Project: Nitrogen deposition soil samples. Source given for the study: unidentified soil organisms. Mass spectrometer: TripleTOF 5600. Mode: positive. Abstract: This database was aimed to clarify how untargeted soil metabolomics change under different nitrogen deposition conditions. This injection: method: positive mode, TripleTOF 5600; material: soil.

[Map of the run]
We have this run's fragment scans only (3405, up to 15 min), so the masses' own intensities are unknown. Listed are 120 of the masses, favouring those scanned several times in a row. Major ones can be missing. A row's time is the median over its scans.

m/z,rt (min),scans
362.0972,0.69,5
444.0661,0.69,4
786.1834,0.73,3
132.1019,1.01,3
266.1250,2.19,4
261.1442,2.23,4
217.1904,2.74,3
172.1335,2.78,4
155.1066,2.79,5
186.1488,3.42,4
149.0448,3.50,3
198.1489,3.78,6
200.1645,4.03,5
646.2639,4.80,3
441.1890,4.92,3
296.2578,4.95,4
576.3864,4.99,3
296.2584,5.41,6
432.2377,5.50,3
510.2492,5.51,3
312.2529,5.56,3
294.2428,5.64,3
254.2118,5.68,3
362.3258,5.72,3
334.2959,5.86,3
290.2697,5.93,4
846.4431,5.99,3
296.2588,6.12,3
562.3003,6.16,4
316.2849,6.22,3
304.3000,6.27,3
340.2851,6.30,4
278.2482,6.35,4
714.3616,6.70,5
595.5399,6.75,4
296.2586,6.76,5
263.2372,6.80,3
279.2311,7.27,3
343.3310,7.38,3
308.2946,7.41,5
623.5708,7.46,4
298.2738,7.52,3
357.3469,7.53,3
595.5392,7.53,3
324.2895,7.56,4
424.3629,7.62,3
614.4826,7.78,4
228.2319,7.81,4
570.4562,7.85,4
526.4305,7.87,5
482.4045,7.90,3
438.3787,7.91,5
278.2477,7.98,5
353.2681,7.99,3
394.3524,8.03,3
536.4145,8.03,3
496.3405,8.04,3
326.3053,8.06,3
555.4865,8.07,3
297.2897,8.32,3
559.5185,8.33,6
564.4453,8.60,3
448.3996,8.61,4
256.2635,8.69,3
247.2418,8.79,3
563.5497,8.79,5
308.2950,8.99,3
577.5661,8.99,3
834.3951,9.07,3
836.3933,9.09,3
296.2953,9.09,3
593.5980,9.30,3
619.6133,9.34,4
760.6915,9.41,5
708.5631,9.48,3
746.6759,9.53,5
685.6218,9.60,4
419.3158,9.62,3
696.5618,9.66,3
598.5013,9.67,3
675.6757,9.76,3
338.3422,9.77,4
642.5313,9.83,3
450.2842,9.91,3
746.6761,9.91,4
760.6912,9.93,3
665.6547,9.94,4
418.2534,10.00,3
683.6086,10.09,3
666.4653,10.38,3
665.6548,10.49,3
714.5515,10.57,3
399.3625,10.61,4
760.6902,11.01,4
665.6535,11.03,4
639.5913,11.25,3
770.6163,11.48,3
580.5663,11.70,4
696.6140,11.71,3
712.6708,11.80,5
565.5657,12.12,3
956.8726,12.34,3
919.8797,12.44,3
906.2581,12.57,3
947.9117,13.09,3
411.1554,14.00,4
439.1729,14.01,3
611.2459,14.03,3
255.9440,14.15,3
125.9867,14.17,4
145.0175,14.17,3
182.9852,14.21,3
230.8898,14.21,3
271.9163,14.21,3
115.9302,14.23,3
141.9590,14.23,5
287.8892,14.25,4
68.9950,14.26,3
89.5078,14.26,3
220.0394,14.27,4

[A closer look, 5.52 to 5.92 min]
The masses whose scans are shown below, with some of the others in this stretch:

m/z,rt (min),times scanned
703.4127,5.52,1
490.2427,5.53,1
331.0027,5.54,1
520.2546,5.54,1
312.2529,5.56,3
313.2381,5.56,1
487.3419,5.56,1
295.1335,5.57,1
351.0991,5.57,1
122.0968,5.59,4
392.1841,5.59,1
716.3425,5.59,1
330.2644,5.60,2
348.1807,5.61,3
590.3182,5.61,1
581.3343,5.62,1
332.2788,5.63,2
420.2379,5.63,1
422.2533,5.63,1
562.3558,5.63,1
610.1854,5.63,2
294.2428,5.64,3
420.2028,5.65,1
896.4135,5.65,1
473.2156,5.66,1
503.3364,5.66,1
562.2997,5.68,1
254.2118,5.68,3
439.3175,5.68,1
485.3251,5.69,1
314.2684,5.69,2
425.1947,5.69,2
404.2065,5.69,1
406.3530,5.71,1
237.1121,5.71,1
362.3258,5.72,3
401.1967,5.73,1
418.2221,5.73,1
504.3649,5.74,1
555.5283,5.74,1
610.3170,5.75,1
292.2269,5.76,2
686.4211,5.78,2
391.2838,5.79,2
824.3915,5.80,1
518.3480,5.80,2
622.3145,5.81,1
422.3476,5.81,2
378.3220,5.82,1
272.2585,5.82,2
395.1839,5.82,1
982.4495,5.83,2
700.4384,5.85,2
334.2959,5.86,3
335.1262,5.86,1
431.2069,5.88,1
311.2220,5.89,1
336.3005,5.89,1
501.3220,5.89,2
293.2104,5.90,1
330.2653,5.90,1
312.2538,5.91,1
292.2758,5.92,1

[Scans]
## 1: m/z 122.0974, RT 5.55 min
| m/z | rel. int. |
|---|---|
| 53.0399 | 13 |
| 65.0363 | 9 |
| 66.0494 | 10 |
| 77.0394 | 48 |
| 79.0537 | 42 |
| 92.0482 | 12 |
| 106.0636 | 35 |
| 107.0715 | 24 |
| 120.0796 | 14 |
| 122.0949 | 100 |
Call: Likely formula C8H11N ([M+H]+, ion C8H12N+). Class: Pyridines and derivatives.
Peak formulas, by exact mass: 53.0399 C4H5+; 77.0394 C6H5+; 79.0537 C6H7+; 92.0482 C6H6N+; 106.0636 C7H8N+; 122.0949 C8H12N+ (precursor)
Candidates for C8H11N [M+H]+, with the chance of each: 28% 2,4,6-Trimethylpyridine, Cc1cc(C)nc(C)c1; 6% 2,3,6-trimethylpyridine, Cc1ccc(C)c(C)n1; 4% 2,3,5-Trimethylpyridine, Cc1cnc(C)c(C)c1; 62% none of these

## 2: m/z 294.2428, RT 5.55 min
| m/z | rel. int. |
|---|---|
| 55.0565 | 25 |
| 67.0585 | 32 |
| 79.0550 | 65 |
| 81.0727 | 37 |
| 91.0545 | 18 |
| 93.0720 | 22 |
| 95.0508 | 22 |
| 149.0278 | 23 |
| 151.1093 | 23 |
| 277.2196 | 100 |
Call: Best ion formula, uncertain: C18H32NO2+. Much of the strong signal is not assigned to this ion.

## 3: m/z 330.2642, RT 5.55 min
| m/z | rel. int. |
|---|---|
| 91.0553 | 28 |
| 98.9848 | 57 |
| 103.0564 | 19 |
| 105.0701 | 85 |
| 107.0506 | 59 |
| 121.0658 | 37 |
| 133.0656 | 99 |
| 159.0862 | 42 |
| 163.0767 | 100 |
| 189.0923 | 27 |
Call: Best ion formula, uncertain: C18H36NO4+.
Peak formulas, by exact mass: 91.0553 C7H7+; 105.0701 C8H9+; 121.0658 C8H9O+; 133.0656 C9H9O+; 163.0767 C10H11O2+

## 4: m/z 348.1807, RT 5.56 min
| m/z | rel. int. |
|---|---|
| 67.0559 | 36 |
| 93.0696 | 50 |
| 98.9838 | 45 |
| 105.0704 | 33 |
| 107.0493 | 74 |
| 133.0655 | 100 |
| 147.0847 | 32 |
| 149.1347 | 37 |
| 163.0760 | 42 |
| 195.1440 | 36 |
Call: Composition C19H26NO5+; not identified further.
Peak formulas, by exact mass: 93.0696 C7H9+; 105.0704 C8H9+; 107.0493 C7H7O+; 133.0655 C9H9O+; 163.0760 C10H11O2+

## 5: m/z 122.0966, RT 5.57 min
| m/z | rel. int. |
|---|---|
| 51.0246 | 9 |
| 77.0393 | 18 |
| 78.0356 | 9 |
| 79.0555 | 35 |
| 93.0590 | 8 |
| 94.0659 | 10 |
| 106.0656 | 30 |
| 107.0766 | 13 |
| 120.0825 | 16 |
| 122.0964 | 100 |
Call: Likely formula C8H11N ([M+H]+, ion C8H12N+). Class: Pyridines and derivatives. A better scan would help confirm this.
Peak formulas, by exact mass: 77.0393 C6H5+; 79.0555 C6H7+; 94.0659 C6H8N+; 106.0656 C7H8N+; 122.0964 C8H12N+ (precursor)
Candidates for C8H11N [M+H]+, with the chance of each: 39% 2,4,6-Trimethylpyridine, Cc1cc(C)nc(C)c1; 5% 2,3,6-trimethylpyridine, Cc1ccc(C)c(C)n1; 56% none of these

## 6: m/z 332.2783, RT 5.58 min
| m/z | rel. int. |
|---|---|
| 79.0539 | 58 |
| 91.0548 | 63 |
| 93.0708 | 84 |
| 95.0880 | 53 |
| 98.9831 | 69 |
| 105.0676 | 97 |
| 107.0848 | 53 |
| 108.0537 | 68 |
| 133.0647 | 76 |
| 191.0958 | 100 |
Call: Best ion formula, uncertain: C18H38NO4+. A better scan would help confirm this.
Peak formulas, by exact mass: 79.0539 C6H7+; 91.0548 C7H7+; 93.0708 C7H9+; 107.0848 C8H11+; 133.0647 C9H9O+

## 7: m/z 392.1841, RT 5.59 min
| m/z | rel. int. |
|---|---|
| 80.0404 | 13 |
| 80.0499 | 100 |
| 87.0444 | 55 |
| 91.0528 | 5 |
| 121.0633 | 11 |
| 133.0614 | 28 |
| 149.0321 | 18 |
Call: Fragments with one fitting formula: 87.0444 C4H7O2+, 80.0499 C5H6N+.

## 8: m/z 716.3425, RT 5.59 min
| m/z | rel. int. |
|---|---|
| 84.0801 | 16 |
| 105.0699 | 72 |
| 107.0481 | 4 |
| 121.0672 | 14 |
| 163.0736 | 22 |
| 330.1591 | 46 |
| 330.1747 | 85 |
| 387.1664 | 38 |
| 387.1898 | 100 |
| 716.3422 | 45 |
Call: Fragments with one fitting formula: 105.0699 C8H9+, 84.0801 C5H10N+.

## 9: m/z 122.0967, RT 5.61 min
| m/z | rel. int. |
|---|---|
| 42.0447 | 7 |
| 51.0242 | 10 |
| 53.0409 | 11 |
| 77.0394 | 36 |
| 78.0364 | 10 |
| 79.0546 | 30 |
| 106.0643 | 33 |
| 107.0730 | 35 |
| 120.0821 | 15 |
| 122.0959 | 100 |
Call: Likely formula C8H11N ([M+H]+, ion C8H12N+).
Peak formulas, by exact mass: 51.0242 C4H3+; 77.0394 C6H5+; 79.0546 C6H7+; 106.0643 C7H8N+; 122.0959 C8H12N+ (precursor)
Candidates for C8H11N [M+H]+, with the chance of each: 28% 2,4,6-Trimethylpyridine, Cc1cc(C)nc(C)c1; 6% 2,3,6-trimethylpyridine, Cc1ccc(C)c(C)n1; 4% 2,3,5-Trimethylpyridine, Cc1cnc(C)c(C)c1; 62% none of these

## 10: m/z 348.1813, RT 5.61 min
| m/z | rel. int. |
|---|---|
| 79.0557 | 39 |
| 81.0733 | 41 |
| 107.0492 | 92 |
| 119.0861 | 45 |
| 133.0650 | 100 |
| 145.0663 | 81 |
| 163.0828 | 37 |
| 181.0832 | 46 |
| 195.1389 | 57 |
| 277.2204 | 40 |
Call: Likely formula C19H25NO5 ([M+H]+, ion C19H26NO5+).
Peak formulas, by exact mass: 79.0557 C6H7+; 107.0492 C7H7O+; 119.0861 C9H11+; 133.0650 C9H9O+; 195.1389 C12H19O2+
Candidates, with the chance of each: 14% Farinosone C, CC(C=CC(=O)NC(CO)Cc1ccc(O)cc1)=CC(C)CC(=O)O as [M+H]+; 4% OCC(O)COc1ccc(Cc2ccc(OCC3CO3)cc2)cc1 as [M+NH4]+; 82% none of these

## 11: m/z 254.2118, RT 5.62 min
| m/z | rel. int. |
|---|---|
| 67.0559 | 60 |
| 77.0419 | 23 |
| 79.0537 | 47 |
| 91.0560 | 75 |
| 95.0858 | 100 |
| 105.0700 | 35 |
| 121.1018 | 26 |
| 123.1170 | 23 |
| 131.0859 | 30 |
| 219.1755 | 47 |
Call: Composition C15H28NO2+; not identified further.
Peak formulas, by exact mass: 79.0537 C6H7+; 95.0858 C7H11+; 105.0700 C8H9+; 121.1018 C9H13+; 123.1170 C9H15+; 131.0859 C10H11+; 219.1755 C15H23O+

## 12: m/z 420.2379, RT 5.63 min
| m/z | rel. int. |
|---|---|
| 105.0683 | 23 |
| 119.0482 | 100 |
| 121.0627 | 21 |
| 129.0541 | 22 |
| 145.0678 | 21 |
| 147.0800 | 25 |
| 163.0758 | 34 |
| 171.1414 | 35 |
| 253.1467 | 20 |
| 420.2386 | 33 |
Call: Best ion formula, uncertain: C23H34NO6+. A better scan would help confirm this.
Peak formulas, by exact mass: 105.0683 C8H9+; 119.0482 C8H7O+; 129.0541 C6H9O3+; 147.0800 C10H11O+; 163.0758 C10H11O2+; 420.2386 C23H34NO6+ (precursor)

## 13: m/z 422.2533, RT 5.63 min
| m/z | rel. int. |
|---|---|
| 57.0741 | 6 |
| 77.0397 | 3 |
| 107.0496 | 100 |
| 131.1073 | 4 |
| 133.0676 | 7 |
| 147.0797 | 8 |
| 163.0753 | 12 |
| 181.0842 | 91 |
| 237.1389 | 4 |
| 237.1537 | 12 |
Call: Likely formula C23H32O6 ([M+NH4]+, ion C23H36NO6+).
Peak formulas, by exact mass: 107.0496 C7H7O+; 147.0797 C10H11O+; 163.0753 C10H11O2+; 181.0842 C10H13O3+

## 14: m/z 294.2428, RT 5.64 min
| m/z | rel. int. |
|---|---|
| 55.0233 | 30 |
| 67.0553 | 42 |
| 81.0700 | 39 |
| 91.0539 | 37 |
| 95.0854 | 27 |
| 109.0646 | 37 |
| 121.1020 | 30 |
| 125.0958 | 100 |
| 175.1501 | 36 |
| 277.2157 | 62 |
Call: Composition C18H32NO2+; not identified further.
Peak formulas, by exact mass: 67.0553 C5H7+; 81.0700 C6H9+; 91.0539 C7H7+; 95.0854 C7H11+; 109.0646 C7H9O+; 121.1020 C9H13+; 125.0958 C8H13O+; 277.2157 C18H29O2+

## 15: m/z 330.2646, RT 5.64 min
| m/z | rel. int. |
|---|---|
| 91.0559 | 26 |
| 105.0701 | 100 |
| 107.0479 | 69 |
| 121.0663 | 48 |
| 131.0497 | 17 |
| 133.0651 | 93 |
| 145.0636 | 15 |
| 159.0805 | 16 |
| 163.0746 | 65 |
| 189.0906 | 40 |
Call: Best ion formula, uncertain: C18H36NO4+.
Peak formulas, by exact mass: 105.0701 C8H9+; 107.0479 C7H7O+; 131.0497 C9H7O+; 133.0651 C9H9O+; 145.0636 C10H9O+; 159.0805 C11H11O+; 163.0746 C10H11O2+

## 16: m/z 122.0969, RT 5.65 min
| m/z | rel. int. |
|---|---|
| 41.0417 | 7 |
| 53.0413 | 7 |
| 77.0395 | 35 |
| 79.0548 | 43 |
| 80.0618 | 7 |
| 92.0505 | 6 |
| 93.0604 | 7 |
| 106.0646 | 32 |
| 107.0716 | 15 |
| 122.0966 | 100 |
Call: Likely formula C8H11N ([M+H]+, ion C8H12N+). Class: Pyridines and derivatives.
Peak formulas, by exact mass: 77.0395 C6H5+; 79.0548 C6H7+; 92.0505 C6H6N+; 106.0646 C7H8N+; 122.0966 C8H12N+ (precursor)
Candidates for C8H11N [M+H]+, with the chance of each: 28% 2,4,6-Trimethylpyridine, Cc1cc(C)nc(C)c1; 6% 2,3,6-trimethylpyridine, Cc1ccc(C)c(C)n1; 4% 2,3,5-Trimethylpyridine, Cc1cnc(C)c(C)c1; 62% none of these

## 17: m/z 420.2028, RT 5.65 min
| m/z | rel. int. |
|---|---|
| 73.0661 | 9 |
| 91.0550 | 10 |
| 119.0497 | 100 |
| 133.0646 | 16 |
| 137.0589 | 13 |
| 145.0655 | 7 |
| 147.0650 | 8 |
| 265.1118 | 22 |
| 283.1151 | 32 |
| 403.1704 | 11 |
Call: Best ion formula, uncertain: C22H30NO7+.
Peak formulas, by exact mass: 73.0661 C4H9O+; 91.0550 C7H7+; 119.0497 C8H7O+; 133.0646 C9H9O+; 137.0589 C8H9O2+; 145.0655 C10H9O+; 147.0650 C6H11O4+; 283.1151 C14H19O6+

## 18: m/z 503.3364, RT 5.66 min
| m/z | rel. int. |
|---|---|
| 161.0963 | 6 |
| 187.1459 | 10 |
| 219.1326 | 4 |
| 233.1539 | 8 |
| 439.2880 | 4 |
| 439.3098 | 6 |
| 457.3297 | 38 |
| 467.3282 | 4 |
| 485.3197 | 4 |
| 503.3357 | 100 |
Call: Composition C30H47O6+; not identified further.
Peak formulas, by exact mass: 161.0963 C11H13O+; 233.1539 C15H21O2+; 439.2880 C28H39O4+; 457.3297 C29H45O4+; 503.3357 C30H47O6+ (precursor)

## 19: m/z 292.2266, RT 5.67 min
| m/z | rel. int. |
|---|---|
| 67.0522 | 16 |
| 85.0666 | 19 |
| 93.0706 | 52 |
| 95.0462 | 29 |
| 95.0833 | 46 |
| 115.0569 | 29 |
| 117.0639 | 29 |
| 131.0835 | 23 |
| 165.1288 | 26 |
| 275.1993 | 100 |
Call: Composition C18H30NO2+; not identified further.
Peak formulas, by exact mass: 93.0706 C7H9+; 165.1288 C11H17O+; 275.1993 C18H27O2+

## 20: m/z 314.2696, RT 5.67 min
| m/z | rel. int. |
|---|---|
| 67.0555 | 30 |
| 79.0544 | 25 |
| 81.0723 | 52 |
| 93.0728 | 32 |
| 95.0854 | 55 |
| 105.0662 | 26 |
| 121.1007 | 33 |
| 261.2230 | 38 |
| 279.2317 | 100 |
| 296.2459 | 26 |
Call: Tentatively the lipid FA 18:2;O (C18H32O3, [M+NH4]+).
Peak formulas, by exact mass: 67.0555 C5H7+; 79.0544 C6H7+; 95.0854 C7H11+; 121.1007 C9H13+; 261.2230 C18H29O+; 279.2317 C18H31O2+

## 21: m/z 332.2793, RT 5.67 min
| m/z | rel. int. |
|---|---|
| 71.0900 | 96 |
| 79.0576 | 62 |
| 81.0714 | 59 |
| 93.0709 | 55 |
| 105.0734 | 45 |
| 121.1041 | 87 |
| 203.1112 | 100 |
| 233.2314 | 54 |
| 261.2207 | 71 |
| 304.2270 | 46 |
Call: Best ion formula, uncertain: C18H38NO4+. A better scan would help confirm this. Much of the strong signal is not assigned to this ion.

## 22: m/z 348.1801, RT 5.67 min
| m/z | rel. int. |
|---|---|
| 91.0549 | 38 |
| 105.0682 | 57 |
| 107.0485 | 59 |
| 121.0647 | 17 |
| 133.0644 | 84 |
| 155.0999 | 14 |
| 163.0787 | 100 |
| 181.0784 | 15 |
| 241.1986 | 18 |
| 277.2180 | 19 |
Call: Composition C19H26NO5+; not identified further. A better scan would help confirm this.

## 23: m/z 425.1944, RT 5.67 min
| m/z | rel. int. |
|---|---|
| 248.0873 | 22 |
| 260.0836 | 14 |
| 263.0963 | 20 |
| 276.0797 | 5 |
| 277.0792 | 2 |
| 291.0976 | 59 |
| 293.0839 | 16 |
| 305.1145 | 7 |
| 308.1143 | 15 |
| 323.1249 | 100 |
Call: Best ion formula, uncertain: C25H29O6+. A better scan would help confirm this.

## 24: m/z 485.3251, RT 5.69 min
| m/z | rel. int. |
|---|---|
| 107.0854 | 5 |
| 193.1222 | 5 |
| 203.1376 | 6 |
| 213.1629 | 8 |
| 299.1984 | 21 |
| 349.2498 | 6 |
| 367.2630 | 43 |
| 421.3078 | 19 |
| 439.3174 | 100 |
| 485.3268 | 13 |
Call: Composition C30H45O5+; not identified further.
Peak formulas, by exact mass: 107.0854 C8H11+; 193.1222 C12H17O2+; 213.1629 C16H21+; 299.1984 C20H27O2+; 349.2498 C25H33O+; 367.2630 C25H35O2+; 421.3078 C29H41O2+; 439.3174 C29H43O3+; 485.3268 C30H45O5+ (precursor)

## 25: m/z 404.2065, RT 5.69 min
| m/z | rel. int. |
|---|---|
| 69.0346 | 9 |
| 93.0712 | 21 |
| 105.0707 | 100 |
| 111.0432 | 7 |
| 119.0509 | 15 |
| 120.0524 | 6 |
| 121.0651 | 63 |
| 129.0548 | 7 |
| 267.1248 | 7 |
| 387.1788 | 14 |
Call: Composition C22H30NO6+; not identified further.
Peak formulas, by exact mass: 69.0346 C4H5O+; 93.0712 C7H9+; 105.0707 C8H9+; 111.0432 C6H7O2+; 121.0651 C8H9O+; 129.0548 C6H9O3+; 387.1788 C22H27O6+

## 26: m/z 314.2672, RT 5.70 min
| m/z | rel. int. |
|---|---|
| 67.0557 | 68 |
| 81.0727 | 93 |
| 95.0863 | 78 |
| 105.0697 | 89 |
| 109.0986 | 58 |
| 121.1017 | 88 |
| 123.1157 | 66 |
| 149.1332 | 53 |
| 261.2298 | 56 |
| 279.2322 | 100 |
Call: Best ion formula, uncertain: C18H36NO3+.
Peak formulas, by exact mass: 95.0863 C7H11+; 105.0697 C8H9+; 121.1017 C9H13+; 123.1157 C9H15+; 149.1332 C11H17+; 279.2322 C18H31O2+

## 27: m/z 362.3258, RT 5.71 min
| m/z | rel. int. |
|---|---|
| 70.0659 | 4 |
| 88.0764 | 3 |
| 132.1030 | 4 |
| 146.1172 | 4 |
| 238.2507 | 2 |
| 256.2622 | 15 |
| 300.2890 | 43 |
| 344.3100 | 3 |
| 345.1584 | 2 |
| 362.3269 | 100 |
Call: [M+H]+ of C20H43NO4; a weak lead is CCCCCCCCCCCCN(CCOCCO)CCOCCO or something close to it. Class: Organonitrogen compounds.
Peak formulas, by exact mass: 70.0659 C4H8N+; 88.0764 C4H10NO+; 132.1030 C6H14NO2+; 146.1172 C7H16NO2+; 256.2622 C16H34NO+; 300.2890 C18H38NO2+; 362.3269 C20H44NO4+ (precursor)

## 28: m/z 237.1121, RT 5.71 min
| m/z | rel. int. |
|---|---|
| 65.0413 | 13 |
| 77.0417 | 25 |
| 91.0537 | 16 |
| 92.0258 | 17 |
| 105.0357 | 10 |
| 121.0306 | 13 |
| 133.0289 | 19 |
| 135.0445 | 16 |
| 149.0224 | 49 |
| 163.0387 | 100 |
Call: Likely formula C13H16O4 ([M+H]+, ion C13H17O4+). Class: Benzene and substituted derivatives.
Peak formulas, by exact mass: 91.0537 C7H7+; 133.0289 C8H5O2+; 135.0445 C8H7O2+; 149.0224 C8H5O3+; 163.0387 C9H7O3+
Candidates for C13H16O4 [M+H]+, with the chance of each: 34% Butyl methyl phthalate, CCCCOC(=O)c1ccccc1C(=O)OC; 66% none of these

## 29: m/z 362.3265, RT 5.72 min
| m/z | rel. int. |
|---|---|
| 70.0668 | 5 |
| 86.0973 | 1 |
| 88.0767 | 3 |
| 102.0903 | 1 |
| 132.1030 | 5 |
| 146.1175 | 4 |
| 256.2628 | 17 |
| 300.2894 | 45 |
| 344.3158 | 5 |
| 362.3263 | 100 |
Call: [M+H]+ of C20H43NO4; a weak lead is CCCCCCCCCCCCN(CCOCCO)CCOCCO or something close to it. Class: Organonitrogen compounds.
Peak formulas, by exact mass: 88.0767 C4H10NO+; 132.1030 C6H14NO2+; 146.1175 C7H16NO2+; 256.2628 C16H34NO+; 300.2894 C18H38NO2+; 344.3158 C20H42NO3+; 362.3263 C20H44NO4+ (precursor)

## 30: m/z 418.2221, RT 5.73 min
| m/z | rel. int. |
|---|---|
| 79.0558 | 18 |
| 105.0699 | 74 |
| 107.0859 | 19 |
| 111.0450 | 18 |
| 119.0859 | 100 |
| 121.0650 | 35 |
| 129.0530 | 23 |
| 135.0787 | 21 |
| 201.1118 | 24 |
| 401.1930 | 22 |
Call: Composition C23H32NO6+; not identified further.
Peak formulas, by exact mass: 105.0699 C8H9+; 107.0859 C8H11+; 111.0450 C6H7O2+; 119.0859 C9H11+; 121.0650 C8H9O+; 201.1118 C10H17O4+; 401.1930 C23H29O6+
Candidates for C23H28O6 [M+NH4]+, with the chance of each: 5% Cc1ccc(C2OCC3OC(c4ccc(C)c(C)c4)OC(C(O)CO)C3O2)cc1; 5% CCc1ccc(C2OC3COC(c4ccc(C)cc4)OC3C(C(O)CO)O2)cc1; 90% none of these

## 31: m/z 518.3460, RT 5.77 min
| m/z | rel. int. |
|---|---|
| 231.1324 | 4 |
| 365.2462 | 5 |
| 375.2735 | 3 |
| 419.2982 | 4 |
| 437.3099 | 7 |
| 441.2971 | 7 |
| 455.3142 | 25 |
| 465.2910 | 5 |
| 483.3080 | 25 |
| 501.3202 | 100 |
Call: Likely formula C30H44O6 ([M+NH4]+, ion C30H48NO6+).
Peak formulas, by exact mass: 419.2982 C29H39O2+; 441.2971 C28H41O4+; 455.3142 C29H43O4+; 483.3080 C30H43O5+; 501.3202 C30H45O6+

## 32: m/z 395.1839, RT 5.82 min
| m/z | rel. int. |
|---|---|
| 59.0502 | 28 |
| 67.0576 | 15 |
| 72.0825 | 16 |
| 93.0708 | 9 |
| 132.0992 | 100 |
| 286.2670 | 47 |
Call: Fragments with one fitting formula: 93.0708 C7H9+, 59.0502 C3H7O+.

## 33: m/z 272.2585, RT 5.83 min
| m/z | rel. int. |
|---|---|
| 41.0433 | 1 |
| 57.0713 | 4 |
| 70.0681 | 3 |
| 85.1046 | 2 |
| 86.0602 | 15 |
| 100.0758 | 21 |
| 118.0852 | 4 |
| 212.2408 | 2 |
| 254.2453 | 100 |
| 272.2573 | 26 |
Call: Composition C16H34NO2+; not identified further. Possibly formed in the source.
Peak formulas, by exact mass: 86.0602 C4H8NO+; 100.0758 C5H10NO+; 254.2453 C16H32NO+; 272.2573 C16H34NO2+ (precursor)

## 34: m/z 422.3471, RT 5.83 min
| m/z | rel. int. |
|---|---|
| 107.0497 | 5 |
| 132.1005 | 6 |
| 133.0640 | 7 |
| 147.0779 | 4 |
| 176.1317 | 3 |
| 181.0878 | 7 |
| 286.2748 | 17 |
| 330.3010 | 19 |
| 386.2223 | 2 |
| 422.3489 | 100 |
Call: Likely formula C22H48NO6 ([M]+, ion C22H48NO6+).
Peak formulas, by exact mass: 107.0497 C7H7O+; 132.1005 C6H14NO2+; 133.0640 C9H9O+; 286.2748 C17H36NO2+; 330.3010 C19H40NO3+; 422.3489 C22H48NO6+ (precursor)
Candidates for C22H48NO6 [M]+, with the chance of each: 9% CCCCCCCCCCCC[N+](CCOCCO)(CC(O)CO)CC(O)CO (in silico); 3% CCCCCCCCCCCC[N+](CCOCO)(CCOCO)CCOCCO (in silico); 88% none of these

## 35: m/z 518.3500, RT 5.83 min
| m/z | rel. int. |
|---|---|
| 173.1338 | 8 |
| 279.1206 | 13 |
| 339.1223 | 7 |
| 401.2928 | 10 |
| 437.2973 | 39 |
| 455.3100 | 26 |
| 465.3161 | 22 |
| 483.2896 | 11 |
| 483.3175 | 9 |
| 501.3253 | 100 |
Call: Likely formula C30H44O6 ([M+NH4]+, ion C30H48NO6+). A better scan would help confirm this.
Peak formulas, by exact mass: 173.1338 C13H17+; 279.1206 C15H19O5+; 501.3253 C30H45O6+

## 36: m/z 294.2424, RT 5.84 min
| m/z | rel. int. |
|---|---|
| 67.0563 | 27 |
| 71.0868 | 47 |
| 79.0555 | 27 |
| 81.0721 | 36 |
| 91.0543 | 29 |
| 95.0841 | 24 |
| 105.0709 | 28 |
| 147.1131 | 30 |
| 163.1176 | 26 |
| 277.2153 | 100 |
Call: Best ion formula, uncertain: C16H33NNaO2+. This ion alone may not settle the call.
Peak formulas, by exact mass: 71.0868 C5H11+; 79.0555 C6H7+; 91.0543 C7H7+; 105.0709 C8H9+; 277.2153 C16H30NaO2+

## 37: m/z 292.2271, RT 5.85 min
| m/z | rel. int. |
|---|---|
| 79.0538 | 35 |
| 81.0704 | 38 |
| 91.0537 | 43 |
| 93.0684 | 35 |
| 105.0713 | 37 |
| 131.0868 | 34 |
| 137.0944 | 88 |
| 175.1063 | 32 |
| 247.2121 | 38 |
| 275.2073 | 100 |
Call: Best ion formula, uncertain: C18H30NO2+. Much of the strong signal is not assigned to this ion.

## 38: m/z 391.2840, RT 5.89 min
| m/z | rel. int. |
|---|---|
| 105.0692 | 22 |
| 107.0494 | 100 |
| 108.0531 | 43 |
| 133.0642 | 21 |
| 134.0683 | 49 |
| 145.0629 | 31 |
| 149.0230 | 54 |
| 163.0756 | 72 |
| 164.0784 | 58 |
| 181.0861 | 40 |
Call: Composition C24H39O4+; not identified further.
Peak formulas, by exact mass: 105.0692 C8H9+; 107.0494 C7H7O+; 133.0642 C9H9O+; 149.0230 C8H5O3+; 163.0756 C10H11O2+; 181.0861 C10H13O3+

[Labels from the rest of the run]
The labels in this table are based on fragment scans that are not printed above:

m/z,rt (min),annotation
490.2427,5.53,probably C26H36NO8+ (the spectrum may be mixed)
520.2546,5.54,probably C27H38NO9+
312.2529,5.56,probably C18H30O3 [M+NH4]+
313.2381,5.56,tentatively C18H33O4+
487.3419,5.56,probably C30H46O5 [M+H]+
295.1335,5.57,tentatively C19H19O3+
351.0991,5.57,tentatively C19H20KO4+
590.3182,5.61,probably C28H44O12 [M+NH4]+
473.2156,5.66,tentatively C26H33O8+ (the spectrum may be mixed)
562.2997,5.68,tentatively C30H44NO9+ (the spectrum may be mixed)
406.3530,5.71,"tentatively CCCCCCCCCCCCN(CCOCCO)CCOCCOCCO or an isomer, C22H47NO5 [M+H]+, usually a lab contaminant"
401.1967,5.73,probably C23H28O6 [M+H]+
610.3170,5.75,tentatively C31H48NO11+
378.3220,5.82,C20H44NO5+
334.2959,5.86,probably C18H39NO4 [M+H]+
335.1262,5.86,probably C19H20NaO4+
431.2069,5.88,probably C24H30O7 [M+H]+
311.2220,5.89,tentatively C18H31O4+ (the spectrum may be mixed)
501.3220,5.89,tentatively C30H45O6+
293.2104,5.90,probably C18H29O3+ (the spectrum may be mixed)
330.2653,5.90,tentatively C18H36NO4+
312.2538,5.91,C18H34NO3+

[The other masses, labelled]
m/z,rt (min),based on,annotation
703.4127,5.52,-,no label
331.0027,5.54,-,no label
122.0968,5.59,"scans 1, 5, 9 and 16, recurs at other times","probably C8H11N [M+H]+ (perhaps background, or a peak's tail)"
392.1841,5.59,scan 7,no label
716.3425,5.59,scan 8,no label
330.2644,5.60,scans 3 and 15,tentatively C18H36NO4+
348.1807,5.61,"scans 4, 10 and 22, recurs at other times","probably C19H25NO5 [M+H]+ (perhaps background, or a peak's tail)"
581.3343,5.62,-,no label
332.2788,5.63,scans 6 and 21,tentatively C18H38NO4+
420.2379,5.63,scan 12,tentatively C23H34NO6+
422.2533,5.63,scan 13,probably C23H32O6 [M+NH4]+
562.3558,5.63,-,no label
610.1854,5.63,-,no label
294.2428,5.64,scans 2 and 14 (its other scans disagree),tentatively C18H32NO2+ (the spectrum may be mixed)
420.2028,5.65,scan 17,tentatively C22H30NO7+
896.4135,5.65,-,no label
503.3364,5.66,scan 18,C30H47O6+
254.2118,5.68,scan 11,C15H28NO2+
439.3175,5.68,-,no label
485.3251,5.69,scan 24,C30H45O5+
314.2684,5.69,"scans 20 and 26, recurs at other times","tentatively FA 18:2;O, C18H32O3 [M+NH4]+ (perhaps background, or a peak's tail)"
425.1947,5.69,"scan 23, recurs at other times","tentatively C25H29O6+ (perhaps background, or a peak's tail)"
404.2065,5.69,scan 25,C22H30NO6+
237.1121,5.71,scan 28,probably C13H16O4 [M+H]+
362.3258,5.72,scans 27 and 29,"tentatively CCCCCCCCCCCCN(CCOCCO)CCOCCO or an isomer, C20H43NO4 [M+H]+, usually a lab contaminant"
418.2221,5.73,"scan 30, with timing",probably [M+NH4]+ of the molecule that gives 401.1967 (C23H28O6)
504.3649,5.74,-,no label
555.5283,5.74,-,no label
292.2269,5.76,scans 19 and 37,C18H30NO2+
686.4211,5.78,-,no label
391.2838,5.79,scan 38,C24H39O4+
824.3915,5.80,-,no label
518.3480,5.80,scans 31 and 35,probably C30H44O6 [M+NH4]+
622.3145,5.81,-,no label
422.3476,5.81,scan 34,probably C22H48NO6 [M]+
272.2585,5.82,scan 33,probably C16H34NO2+
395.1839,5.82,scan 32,no label
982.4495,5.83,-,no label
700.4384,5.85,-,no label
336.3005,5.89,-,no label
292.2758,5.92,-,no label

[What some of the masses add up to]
- At 5.73 min, 2 masses probably come from one molecule, C23H28O6: 401.1967 [M+H]+ and 418.2221 [M+NH4]+.